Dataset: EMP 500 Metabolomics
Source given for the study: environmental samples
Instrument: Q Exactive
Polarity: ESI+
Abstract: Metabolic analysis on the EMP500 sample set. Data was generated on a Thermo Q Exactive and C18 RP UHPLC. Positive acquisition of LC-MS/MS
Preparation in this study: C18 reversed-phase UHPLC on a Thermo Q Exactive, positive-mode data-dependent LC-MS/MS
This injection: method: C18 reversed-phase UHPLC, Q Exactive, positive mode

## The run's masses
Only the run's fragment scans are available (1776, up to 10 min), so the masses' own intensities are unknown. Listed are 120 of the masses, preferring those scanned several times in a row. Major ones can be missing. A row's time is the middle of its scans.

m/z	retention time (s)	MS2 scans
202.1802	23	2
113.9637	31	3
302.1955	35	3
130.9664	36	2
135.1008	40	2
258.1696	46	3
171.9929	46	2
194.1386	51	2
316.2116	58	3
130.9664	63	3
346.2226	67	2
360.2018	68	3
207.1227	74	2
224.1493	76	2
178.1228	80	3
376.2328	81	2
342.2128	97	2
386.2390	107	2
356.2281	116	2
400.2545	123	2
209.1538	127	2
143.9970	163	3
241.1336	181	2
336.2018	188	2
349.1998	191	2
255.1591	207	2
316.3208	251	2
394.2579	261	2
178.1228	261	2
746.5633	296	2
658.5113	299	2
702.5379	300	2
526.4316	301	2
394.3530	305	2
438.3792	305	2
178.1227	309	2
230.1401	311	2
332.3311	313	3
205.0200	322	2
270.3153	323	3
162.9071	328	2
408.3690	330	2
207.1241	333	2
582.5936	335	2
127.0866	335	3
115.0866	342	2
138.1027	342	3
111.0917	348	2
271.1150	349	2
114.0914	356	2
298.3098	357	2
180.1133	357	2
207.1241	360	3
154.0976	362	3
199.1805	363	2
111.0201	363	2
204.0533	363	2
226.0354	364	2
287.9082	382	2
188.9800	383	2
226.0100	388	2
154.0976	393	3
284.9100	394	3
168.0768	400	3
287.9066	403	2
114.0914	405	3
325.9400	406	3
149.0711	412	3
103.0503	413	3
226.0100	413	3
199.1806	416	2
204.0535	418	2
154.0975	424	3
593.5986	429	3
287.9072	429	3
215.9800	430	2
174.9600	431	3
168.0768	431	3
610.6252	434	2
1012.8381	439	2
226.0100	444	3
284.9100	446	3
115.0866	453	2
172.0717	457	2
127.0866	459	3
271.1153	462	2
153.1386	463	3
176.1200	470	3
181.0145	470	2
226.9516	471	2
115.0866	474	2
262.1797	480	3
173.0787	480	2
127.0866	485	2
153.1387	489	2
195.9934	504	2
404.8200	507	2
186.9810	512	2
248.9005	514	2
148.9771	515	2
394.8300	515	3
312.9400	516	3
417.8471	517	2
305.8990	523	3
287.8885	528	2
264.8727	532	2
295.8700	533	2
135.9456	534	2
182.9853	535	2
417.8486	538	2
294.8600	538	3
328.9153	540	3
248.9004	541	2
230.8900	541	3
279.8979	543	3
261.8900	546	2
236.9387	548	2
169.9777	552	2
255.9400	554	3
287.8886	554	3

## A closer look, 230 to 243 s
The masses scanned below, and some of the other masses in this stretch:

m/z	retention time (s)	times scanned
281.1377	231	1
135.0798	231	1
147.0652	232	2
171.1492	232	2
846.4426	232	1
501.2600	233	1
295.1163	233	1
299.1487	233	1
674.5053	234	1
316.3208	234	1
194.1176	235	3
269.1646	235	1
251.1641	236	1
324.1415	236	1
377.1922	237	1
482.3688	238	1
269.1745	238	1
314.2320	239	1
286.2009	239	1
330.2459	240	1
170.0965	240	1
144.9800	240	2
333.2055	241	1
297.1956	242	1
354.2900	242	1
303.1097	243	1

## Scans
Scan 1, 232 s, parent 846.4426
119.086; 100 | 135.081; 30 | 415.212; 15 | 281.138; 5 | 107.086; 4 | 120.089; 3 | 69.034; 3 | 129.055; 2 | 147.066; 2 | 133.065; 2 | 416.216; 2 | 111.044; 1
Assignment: Ion formula probably C48H64NO12+. Another ion of the same compound would help confirm this. Confidence 0.71.
Peak assignments:
- 415.212: C24H31O6+
- 281.138: C15H21O5+
- 135.081: C9H11O+
- 119.086: C9H11+
- 107.086: C8H11+

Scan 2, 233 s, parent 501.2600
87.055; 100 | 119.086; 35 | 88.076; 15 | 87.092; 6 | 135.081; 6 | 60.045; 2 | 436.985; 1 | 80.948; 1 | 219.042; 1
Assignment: Ranked ion formulas (unconfirmed): C27H37N2O7+ 0.62. If C27H37N2O7+: assigned product ions: 135.081 C9H11O+, 119.086 C9H11+, 88.076 C4H10NO+, 87.092 C4H11N2+, 87.055 C3H7N2O+.

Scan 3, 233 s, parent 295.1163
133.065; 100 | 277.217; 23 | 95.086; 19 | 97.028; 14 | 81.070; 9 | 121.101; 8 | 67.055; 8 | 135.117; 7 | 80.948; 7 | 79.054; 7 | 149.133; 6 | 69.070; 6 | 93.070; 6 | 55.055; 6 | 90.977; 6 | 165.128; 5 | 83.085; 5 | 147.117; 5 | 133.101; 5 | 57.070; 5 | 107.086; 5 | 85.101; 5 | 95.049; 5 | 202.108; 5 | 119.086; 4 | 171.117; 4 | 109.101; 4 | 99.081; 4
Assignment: Ion formula probably C13H20NaO6+. Another ion of the same compound would help confirm this. Confidence 0.59.
Peak assignments:
- 165.128: C11H17O+ (loss of C2H3NaO5)
- 149.133: C11H17+ (loss of C2H3NaO6)
- 147.117: C11H15+ (loss of C2H5NaO6)
- 135.117: C10H15+ (loss of C3H5NaO6)
- 133.101: C10H13+ (loss of C3H7NaO6)
- 133.065: C9H9O+
- 121.101: C9H13+ (loss of C4H7NaO6)
- 119.086: C9H11+ (loss of C4H9NaO6)
- 109.101: C8H13+ (loss of C5H7NaO6)
- 107.086: C8H11+ (loss of C5H9NaO6)
- 99.081: C6H11O+ (loss of C7H9NaO5)
- 97.028: C5H5O2+ (loss of C8H15NaO4)
- 95.086: C7H11+
- 95.049: C6H7O+
- 93.070: C7H9+
- 85.101: C6H13+
- 83.085: C6H11+
- 81.070: C6H9+
- 79.054: C6H7+
- 69.070: C5H9+
- 67.055: C5H7+
- 57.070: C4H9+
- 55.055: C4H7+

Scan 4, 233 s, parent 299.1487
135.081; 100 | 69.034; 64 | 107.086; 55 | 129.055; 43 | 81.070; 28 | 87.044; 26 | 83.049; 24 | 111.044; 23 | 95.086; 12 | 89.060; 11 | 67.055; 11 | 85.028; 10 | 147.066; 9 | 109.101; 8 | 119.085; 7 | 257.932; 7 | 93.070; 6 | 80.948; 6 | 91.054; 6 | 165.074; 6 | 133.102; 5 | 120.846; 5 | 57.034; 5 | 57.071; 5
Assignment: Likely formula C15H22O6 ([M+H]+, ion C15H23O6+). Confidence 0.95.
Peak assignments:
- 147.066: C6H11O4+ (loss of C9H12O2)
- 135.081: C9H11O+ (loss of C6H12O5)
- 133.102: C10H13+ (loss of C5H10O6)
- 129.055: C6H9O3+ (loss of C9H14O3)
- 119.085: C9H11+ (loss of C6H12O6)
- 111.044: C6H7O2+ (loss of C9H16O4)
- 109.101: C8H13+ (loss of C7H10O6)
- 107.086: C8H11+ (loss of C7H12O6)
- 95.086: C7H11+
- 93.070: C7H9+
- 91.054: C7H7+
- 89.060: C4H9O2+
- 87.044: C4H7O2+
- 85.028: C4H5O2+
- 83.049: C5H7O+
- 81.070: C6H9+
- 69.034: C4H5O+
- 67.055: C5H7+
- 57.071: C4H9+
- 57.034: C3H5O+
Structure candidates for C15H22O6 [M+H]+, most likely first:
- Cc1ccc(C2OCC(O)C(C(O)C(O)CO)O2)cc1C: 0.14
- Cc1ccc(C2OC(CO)C(O)C(C(O)CO)O2)cc1C: 0.11
- Cc1ccc(C2OCC(O)C(C(O)C(O)CO)O2)c(C)c1: 0.05
- not listed: 0.70

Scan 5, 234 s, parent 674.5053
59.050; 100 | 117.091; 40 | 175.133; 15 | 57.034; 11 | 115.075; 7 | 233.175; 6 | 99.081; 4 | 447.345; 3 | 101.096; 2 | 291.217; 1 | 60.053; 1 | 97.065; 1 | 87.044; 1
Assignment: [M+NH4]+ of C33H68O12: PPG (11), CC(O)COC(C)COC(C)COC(C)COC(C)COC(C)COC(C)COC(C)COC(C)COC(C)COC(C)CO. Confidence 0.94. Likely class: Organooxygen compounds.
Peak assignments:
- 233.175: C12H25O4+
- 175.133: C9H19O3+
- 117.091: C6H13O2+
- 115.075: C6H11O2+
- 99.081: C6H11O+
- 59.050: C3H7O+
- 57.034: C3H5O+
Structure candidates for C33H68O12 [M+NH4]+, most likely first:
- PPG (11), CC(O)COC(C)COC(C)COC(C)COC(C)COC(C)COC(C)COC(C)COC(C)COC(C)COC(C)CO: 0.94
- not listed: 0.06

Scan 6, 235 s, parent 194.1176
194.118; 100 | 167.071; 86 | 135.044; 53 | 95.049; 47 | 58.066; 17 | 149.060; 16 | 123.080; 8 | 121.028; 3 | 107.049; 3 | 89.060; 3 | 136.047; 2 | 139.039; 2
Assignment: Likely formula C11H15NO2 ([M+H]+, ion C11H16NO2+). Confidence 0.74.
Peak assignments:
- 194.118: precursor
- 149.060: C9H9O2+ (loss of C2H7N)
- 135.044: C8H7O2+ (loss of C3H9N)
- 123.080: C8H11O+ (loss of C3H5NO)
- 95.049: C6H7O+ (loss of C5H9NO)
- 58.066: C3H8N+ (loss of C8H8O2)

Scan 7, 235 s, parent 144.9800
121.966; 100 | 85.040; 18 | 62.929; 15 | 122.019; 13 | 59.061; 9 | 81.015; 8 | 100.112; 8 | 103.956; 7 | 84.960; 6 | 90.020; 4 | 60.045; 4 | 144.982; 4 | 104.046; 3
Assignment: No confident match or formula.

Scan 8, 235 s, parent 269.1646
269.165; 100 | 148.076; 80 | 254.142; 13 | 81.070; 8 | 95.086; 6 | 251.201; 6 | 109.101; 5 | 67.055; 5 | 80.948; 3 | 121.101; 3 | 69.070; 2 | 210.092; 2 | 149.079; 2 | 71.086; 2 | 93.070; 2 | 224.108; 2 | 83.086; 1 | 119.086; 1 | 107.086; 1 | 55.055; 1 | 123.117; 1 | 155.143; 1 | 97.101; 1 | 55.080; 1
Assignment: [M+H]+ of C17H20N2O: Michler`s ketone, CN(C)c1ccc(C(=O)c2ccc(N(C)C)cc2)cc1. Confidence 0.92. Likely class: Benzene and substituted derivatives.
Peak assignments:
- 269.165: precursor
- 254.142: C16H18N2O+•
- 148.076: C9H10NO+ from *C(=O)c1ccc(N(C)C)cc1
- 109.101: C8H13+ (loss of C9H8N2O)
- 95.086: C7H11+ (loss of C10H10N2O)
- 81.070: C6H9+ (loss of C11H12N2O)
- 67.055: C5H7+
Structure candidates for C17H20N2O [M+H]+, most likely first:
- Michler`s ketone, CN(C)c1ccc(C(=O)c2ccc(N(C)C)cc2)cc1: 0.92
- not listed: 0.08

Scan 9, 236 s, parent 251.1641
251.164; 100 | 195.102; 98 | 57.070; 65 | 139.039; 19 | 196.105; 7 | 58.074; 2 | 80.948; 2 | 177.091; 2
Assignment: Likely formula C15H22O3 ([M+H]+, ion C15H23O3+). Confidence 0.98. Likely class: Benzene and substituted derivatives.
Peak assignments:
- 251.164: precursor
- 195.102: C11H15O3+ (loss of C4H8)
- 139.039: C7H7O3+ (loss of C8H16)
- 57.070: C4H9+ (loss of C11H14O3)

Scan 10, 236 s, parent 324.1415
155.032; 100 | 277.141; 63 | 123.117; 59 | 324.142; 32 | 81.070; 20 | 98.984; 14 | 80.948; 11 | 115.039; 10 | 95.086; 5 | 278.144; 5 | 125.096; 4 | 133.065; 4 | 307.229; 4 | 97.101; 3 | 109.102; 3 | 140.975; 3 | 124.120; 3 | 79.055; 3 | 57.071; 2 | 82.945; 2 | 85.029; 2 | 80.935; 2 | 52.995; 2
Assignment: Likely formula C14H23NO6 ([M+Na]+, ion C14H23NNaO6+). Confidence 0.95. Likely class: Fatty Acyls.
Peak assignments:
- 324.142: precursor
- 155.032: C5H8NaO4+ (loss of C9H15NO2)
- 123.117: C9H15+
- 115.039: C5H7O3+
- 95.086: C7H11+
- 81.070: C6H9+

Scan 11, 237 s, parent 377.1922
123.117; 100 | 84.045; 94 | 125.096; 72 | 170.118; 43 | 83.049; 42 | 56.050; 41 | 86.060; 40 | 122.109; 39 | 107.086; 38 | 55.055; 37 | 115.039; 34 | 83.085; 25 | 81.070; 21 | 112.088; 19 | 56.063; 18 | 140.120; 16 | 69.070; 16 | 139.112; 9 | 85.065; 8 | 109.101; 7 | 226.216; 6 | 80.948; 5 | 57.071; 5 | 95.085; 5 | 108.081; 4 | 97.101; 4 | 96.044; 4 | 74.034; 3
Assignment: Ion formula probably C19H30NaO6+. This scan alone may not settle the call. Confidence 0.73.
Peak assignments:
- 139.112: C9H15O+
- 125.096: C8H13O+
- 123.117: C9H15+
- 115.039: C5H7O3+
- 109.101: C8H13+
- 107.086: C8H11+
- 97.101: C7H13+
- 95.085: C7H11+
- 85.065: C5H9O+
- 83.085: C6H11+
- 83.049: C5H7O+
- 81.070: C6H9+
- 69.070: C5H9+
- 57.071: C4H9+
- 55.055: C4H7+

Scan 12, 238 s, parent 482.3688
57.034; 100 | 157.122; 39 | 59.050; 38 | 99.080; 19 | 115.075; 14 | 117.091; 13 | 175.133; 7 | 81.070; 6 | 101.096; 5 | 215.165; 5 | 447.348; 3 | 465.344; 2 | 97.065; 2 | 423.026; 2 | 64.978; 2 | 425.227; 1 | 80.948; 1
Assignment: Likely formula C24H48O8 ([M+NH4]+, ion C24H52NO8+). Confidence 0.88. Likely class: Organooxygen compounds.
Peak assignments:
- 215.165: C12H23O3+
- 175.133: C9H19O3+
- 157.122: C9H17O2+
- 117.091: C6H13O2+
- 115.075: C6H11O2+
- 101.096: C6H13O+
- 99.080: C6H11O+
- 81.070: C6H9+
- 59.050: C3H7O+
- 57.034: C3H5O+
Structure candidates for C24H48O8 [M+NH4]+, most likely first:
- C=CCOCC(C)OCC(C)OCC(C)OCC(C)OCC(C)OCC(C)OCC(C)O (in silico): 0.22
- not listed: 0.78

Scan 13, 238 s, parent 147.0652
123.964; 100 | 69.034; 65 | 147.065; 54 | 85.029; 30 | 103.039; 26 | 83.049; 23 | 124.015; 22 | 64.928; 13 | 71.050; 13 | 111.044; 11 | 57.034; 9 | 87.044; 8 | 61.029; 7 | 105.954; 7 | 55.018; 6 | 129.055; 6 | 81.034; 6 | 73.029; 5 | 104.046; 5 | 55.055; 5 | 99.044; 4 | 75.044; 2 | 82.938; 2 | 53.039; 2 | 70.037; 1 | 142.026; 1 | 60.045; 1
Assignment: The ion is C6H11O4+. Confidence 1.00.
Peak assignments:
- 147.065: precursor
- 129.055: C6H9O3+ (loss of H2O)
- 111.044: C6H7O2+ (loss of 2 H2O)
- 103.039: C4H7O3+ (loss of C2H4O)
- 99.044: C5H7O2+ (loss of CH4O2)
- 87.044: C4H7O2+ (loss of C2H4O2)
- 85.029: C4H5O2+ (loss of C2H6O2)
- 83.049: C5H7O+ (loss of CH2O2 + H2O)
- 81.034: C5H5O+
- 73.029: C3H5O2+ (loss of C3H6O2)
- 71.050: C4H7O+ (loss of C2H4O3)
- 69.034: C4H5O+ (loss of C2H6O3)
- 61.029: C2H5O2+ (loss of C4H6O2)
- 57.034: C3H5O+ (loss of C3H6O3)
- 55.055: C4H7+ (loss of C2H4O4)
- 55.018: C3H3O+ (loss of C3H8O3)
Structure candidates, most likely first:
- Isosorbide, OC1COC2C(O)COC12 as [M+H]+: 0.21
- 1,5-anhydro-glucitol, OCC1OCC(O)C(O)C1O as [M+H-H2O]+: 0.08
- Arabino-2-deoxyhexose, OCC1OC(O)CC(O)C1O as [M+H-H2O]+: 0.07
- 2-[(1R)-1,2-dihydroxyethyl]oxolane-3,4-diol, OCC(O)C1OCC(O)C1O as [M+H-H2O]+: 0.05
- 5-[(1R)-1,2-dihydroxyethyl]oxolane-2,4-diol, OCC(O)C1OC(O)CC1O as [M+H-H2O]+: 0.03
- not listed: 0.56

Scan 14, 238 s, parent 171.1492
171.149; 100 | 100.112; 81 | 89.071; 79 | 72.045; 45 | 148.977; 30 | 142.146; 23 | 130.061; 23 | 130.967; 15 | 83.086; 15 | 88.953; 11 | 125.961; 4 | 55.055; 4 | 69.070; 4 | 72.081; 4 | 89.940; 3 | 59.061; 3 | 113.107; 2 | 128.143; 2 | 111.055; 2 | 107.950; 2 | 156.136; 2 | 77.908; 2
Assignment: Likely formula C9H18N2O ([M+H]+, ion C9H19N2O+). Confidence 0.90.
Peak assignments:
- 171.149: precursor
- 100.112: C6H14N+ (loss of C3H5NO)
- 89.071: C3H9N2O+ (loss of C6H10)
- 83.086: C6H11+ (loss of C3H8N2O)
- 72.081: C4H10N+ (loss of C5H9NO)
- 72.045: C3H6NO+ (loss of C6H13N)
- 69.070: C5H9+ (loss of C4H10N2O)
- 55.055: C4H7+ (loss of C5H12N2O)
Structure candidates for C9H18N2O [M+H]+, most likely first:
- 3-Cyclohexyl-1,1-dimethylurea, CN(C)C(=O)NC1CCCCC1: 0.32
- 1-Cyclohexyl-3-ethylurea, CCNC(=O)NC1CCCCC1: 0.04
- not listed: 0.64

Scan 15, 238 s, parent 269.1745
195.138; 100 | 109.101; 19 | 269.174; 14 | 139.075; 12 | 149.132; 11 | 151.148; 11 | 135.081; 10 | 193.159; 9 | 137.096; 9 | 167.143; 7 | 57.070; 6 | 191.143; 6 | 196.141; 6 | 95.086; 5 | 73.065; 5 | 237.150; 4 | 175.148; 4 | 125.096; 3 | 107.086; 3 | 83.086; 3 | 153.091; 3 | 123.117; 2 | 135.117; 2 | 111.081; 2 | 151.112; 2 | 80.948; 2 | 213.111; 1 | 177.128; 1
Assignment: Likely formula C15H24O4 ([M+H]+, ion C15H25O4+). Confidence 0.91.
Peak assignments:
- 269.174: precursor
- 237.150: C14H21O3+ (loss of CH4O)
- 195.138: C12H19O2+ (loss of C3H6O2)
- 193.159: C13H21O+ (loss of C2H4O3)
- 191.143: C13H19O+ (loss of C2H6O3)
- 175.148: C13H19+ (loss of C2H6O4)
- 167.143: C11H19O+ (loss of C4H6O3)
- 151.148: C11H19+ (loss of C4H6O4)
- 149.132: C11H17+ (loss of C4H8O4)
- 139.075: C8H11O2+ (loss of C7H14O2)
- 137.096: C9H13O+ (loss of C6H12O3)
- 135.081: C9H11O+ (loss of C6H14O3)
- 109.101: C8H13+ (loss of C7H12O4)
- 95.086: C7H11+ (loss of C8H14O4)
- 73.065: C4H9O+ (loss of C11H16O3)
- 57.070: C4H9+

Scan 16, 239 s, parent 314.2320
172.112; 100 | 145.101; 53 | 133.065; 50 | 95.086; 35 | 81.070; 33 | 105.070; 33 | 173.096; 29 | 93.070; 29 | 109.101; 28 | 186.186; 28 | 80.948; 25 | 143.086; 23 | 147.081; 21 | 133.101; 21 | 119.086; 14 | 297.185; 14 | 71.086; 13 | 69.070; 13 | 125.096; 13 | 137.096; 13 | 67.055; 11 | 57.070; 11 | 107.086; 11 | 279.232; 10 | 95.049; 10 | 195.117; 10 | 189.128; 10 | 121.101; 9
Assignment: The ion is C17H32NO4+. This scan alone may not settle the call. Confidence 0.92.
Peak assignments:
- 186.186: C11H24NO+ (loss of C6H8O3)
- 172.112: C12H14N+
- 147.081: C10H11O+
- 145.101: C11H13+
- 143.086: C11H11+
- 137.096: C9H13O+ (loss of C8H19NO3)
- 133.101: C10H13+
- 133.065: C9H9O+
- 125.096: C8H13O+ (loss of C9H19NO3)
- 121.101: C9H13+ (loss of C8H19NO4)
- 119.086: C9H11+
- 109.101: C8H13+
- 107.086: C8H11+
- 105.070: C8H9+
- 95.086: C7H11+
- 95.049: C6H7O+
- 93.070: C7H9+
- 81.070: C6H9+
- 71.086: C5H11+
- 69.070: C5H9+
- 67.055: C5H7+
- 57.070: C4H9+

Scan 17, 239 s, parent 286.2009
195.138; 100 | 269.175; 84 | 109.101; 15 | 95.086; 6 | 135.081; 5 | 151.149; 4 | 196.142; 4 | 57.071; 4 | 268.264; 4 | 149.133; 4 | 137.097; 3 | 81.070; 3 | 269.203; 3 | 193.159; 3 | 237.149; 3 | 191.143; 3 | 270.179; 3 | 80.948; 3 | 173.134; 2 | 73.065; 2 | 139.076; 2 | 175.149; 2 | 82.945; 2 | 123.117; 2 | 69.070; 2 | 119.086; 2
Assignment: Comes out with scan 15, and the two masses fit one molecule, C15H24O4, as [M+H]+ there and [M+NH4]+ here. So this ion is probably C15H28NO4+.
Peak assignments:
- 269.175: C15H25O4+ (loss of NH3)
- 195.138: C12H19O2+ (loss of C3H9NO2)
- 151.149: C11H19+ (loss of C4H9NO4)
- 135.081: C9H11O+
- 109.101: C8H13+ (loss of C7H15NO4)
- 95.086: C7H11+ (loss of C8H17NO4)

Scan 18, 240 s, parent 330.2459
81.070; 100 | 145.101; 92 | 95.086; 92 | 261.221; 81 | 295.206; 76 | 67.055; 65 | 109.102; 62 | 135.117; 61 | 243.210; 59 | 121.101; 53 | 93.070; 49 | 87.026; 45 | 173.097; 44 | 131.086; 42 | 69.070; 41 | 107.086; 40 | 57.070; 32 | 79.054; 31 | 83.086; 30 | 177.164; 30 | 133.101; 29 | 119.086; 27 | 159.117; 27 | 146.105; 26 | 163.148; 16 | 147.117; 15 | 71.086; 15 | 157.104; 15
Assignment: Ranked ion formulas (unconfirmed): C18H36NO2S+ 0.37. Small ions: 121.101 C9H13+, 119.086 C9H11+, 109.102 C8H13+, 107.086 C8H11+, 95.086 C7H11+, 93.070 C7H9+, 83.086 C6H11+, 81.070 C6H9+, 79.054 C6H7+, 71.086 C5H11+, 69.070 C5H9+, 67.055 C5H7+, 57.070 C4H9+.

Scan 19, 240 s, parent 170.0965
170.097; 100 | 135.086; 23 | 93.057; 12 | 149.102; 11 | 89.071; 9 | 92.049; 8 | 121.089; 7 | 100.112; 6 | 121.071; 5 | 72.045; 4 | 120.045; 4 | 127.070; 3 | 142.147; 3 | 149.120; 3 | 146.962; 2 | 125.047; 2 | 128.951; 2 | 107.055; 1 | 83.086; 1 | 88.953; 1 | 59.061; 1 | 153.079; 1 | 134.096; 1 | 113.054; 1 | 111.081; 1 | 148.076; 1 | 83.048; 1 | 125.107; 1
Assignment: The ion is C12H12N+. This scan alone may not settle the call.

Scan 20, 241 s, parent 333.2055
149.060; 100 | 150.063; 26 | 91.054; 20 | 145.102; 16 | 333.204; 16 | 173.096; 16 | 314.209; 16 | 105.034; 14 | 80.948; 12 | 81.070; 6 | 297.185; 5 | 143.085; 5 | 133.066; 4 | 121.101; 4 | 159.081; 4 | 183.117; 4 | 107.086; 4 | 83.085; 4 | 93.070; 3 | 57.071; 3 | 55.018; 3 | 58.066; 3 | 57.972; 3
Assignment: Ion formula probably C20H29O4+. Confidence 0.81.
Peak assignments:
- 333.204: precursor
- 297.185: C20H25O2+ (loss of 2 H2O)
- 183.117: C14H15+ (loss of C6H14O4)
- 173.096: C12H13O+ (loss of C8H16O3)
- 159.081: C11H11O+ (loss of C9H18O3)
- 149.060: C9H9O2+ (loss of C11H20O2)
- 145.102: C11H13+ (loss of C9H16O4)
- 143.085: C11H11+ (loss of C9H18O4)
- 133.066: C9H9O+
- 121.101: C9H13+
- 105.034: C7H5O+
- 91.054: C7H7+
- 81.070: C6H9+

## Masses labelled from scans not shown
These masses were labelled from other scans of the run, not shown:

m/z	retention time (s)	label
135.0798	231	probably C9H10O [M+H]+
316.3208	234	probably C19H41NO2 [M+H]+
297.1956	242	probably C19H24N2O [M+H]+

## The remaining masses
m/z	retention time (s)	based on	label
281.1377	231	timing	probably [M+H-H2O]+ of the molecule that gives 299.1487 (C15H22O6)
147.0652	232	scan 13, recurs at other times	C6H11O4+ (perhaps background, or a peak's tail)
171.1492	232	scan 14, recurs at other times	probably C9H18N2O [M+H]+ (perhaps background, or a peak's tail)
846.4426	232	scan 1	tentatively C48H64NO12+
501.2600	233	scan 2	unassigned
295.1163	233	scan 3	tentatively C13H20NaO6+
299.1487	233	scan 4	probably C15H22O6 [M+H]+
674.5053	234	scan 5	PPG (11), C33H68O12 [M+NH4]+, usually a lab contaminant
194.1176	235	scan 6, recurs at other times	probably C11H15NO2 [M+H]+ (perhaps background, or a peak's tail)
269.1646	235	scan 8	Michler`s ketone, C17H20N2O [M+H]+, usually a lab contaminant
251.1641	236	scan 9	probably C15H22O3 [M+H]+
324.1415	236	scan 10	probably C14H23NO6 [M+Na]+
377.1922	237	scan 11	tentatively C19H30NaO6+
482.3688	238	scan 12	probably C24H48O8 [M+NH4]+
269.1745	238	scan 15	probably C15H24O4 [M+H]+
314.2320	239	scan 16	probably C17H32NO4+
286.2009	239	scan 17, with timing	probably [M+NH4]+ of the molecule that gives 269.1745 (C15H24O4)
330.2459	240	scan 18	unassigned
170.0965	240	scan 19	probably C12H12N+
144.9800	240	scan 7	unassigned
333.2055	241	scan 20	tentatively C20H29O4+
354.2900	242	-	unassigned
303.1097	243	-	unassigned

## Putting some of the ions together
- At 233 s, 2 masses probably come from one molecule, C15H22O6: 299.1487 [M+H]+ and 281.1377 [M+H-H2O]+.
- At 238 s, 2 masses probably come from one molecule, C15H24O4: 269.1745 [M+H]+ and 286.2009 [M+NH4]+.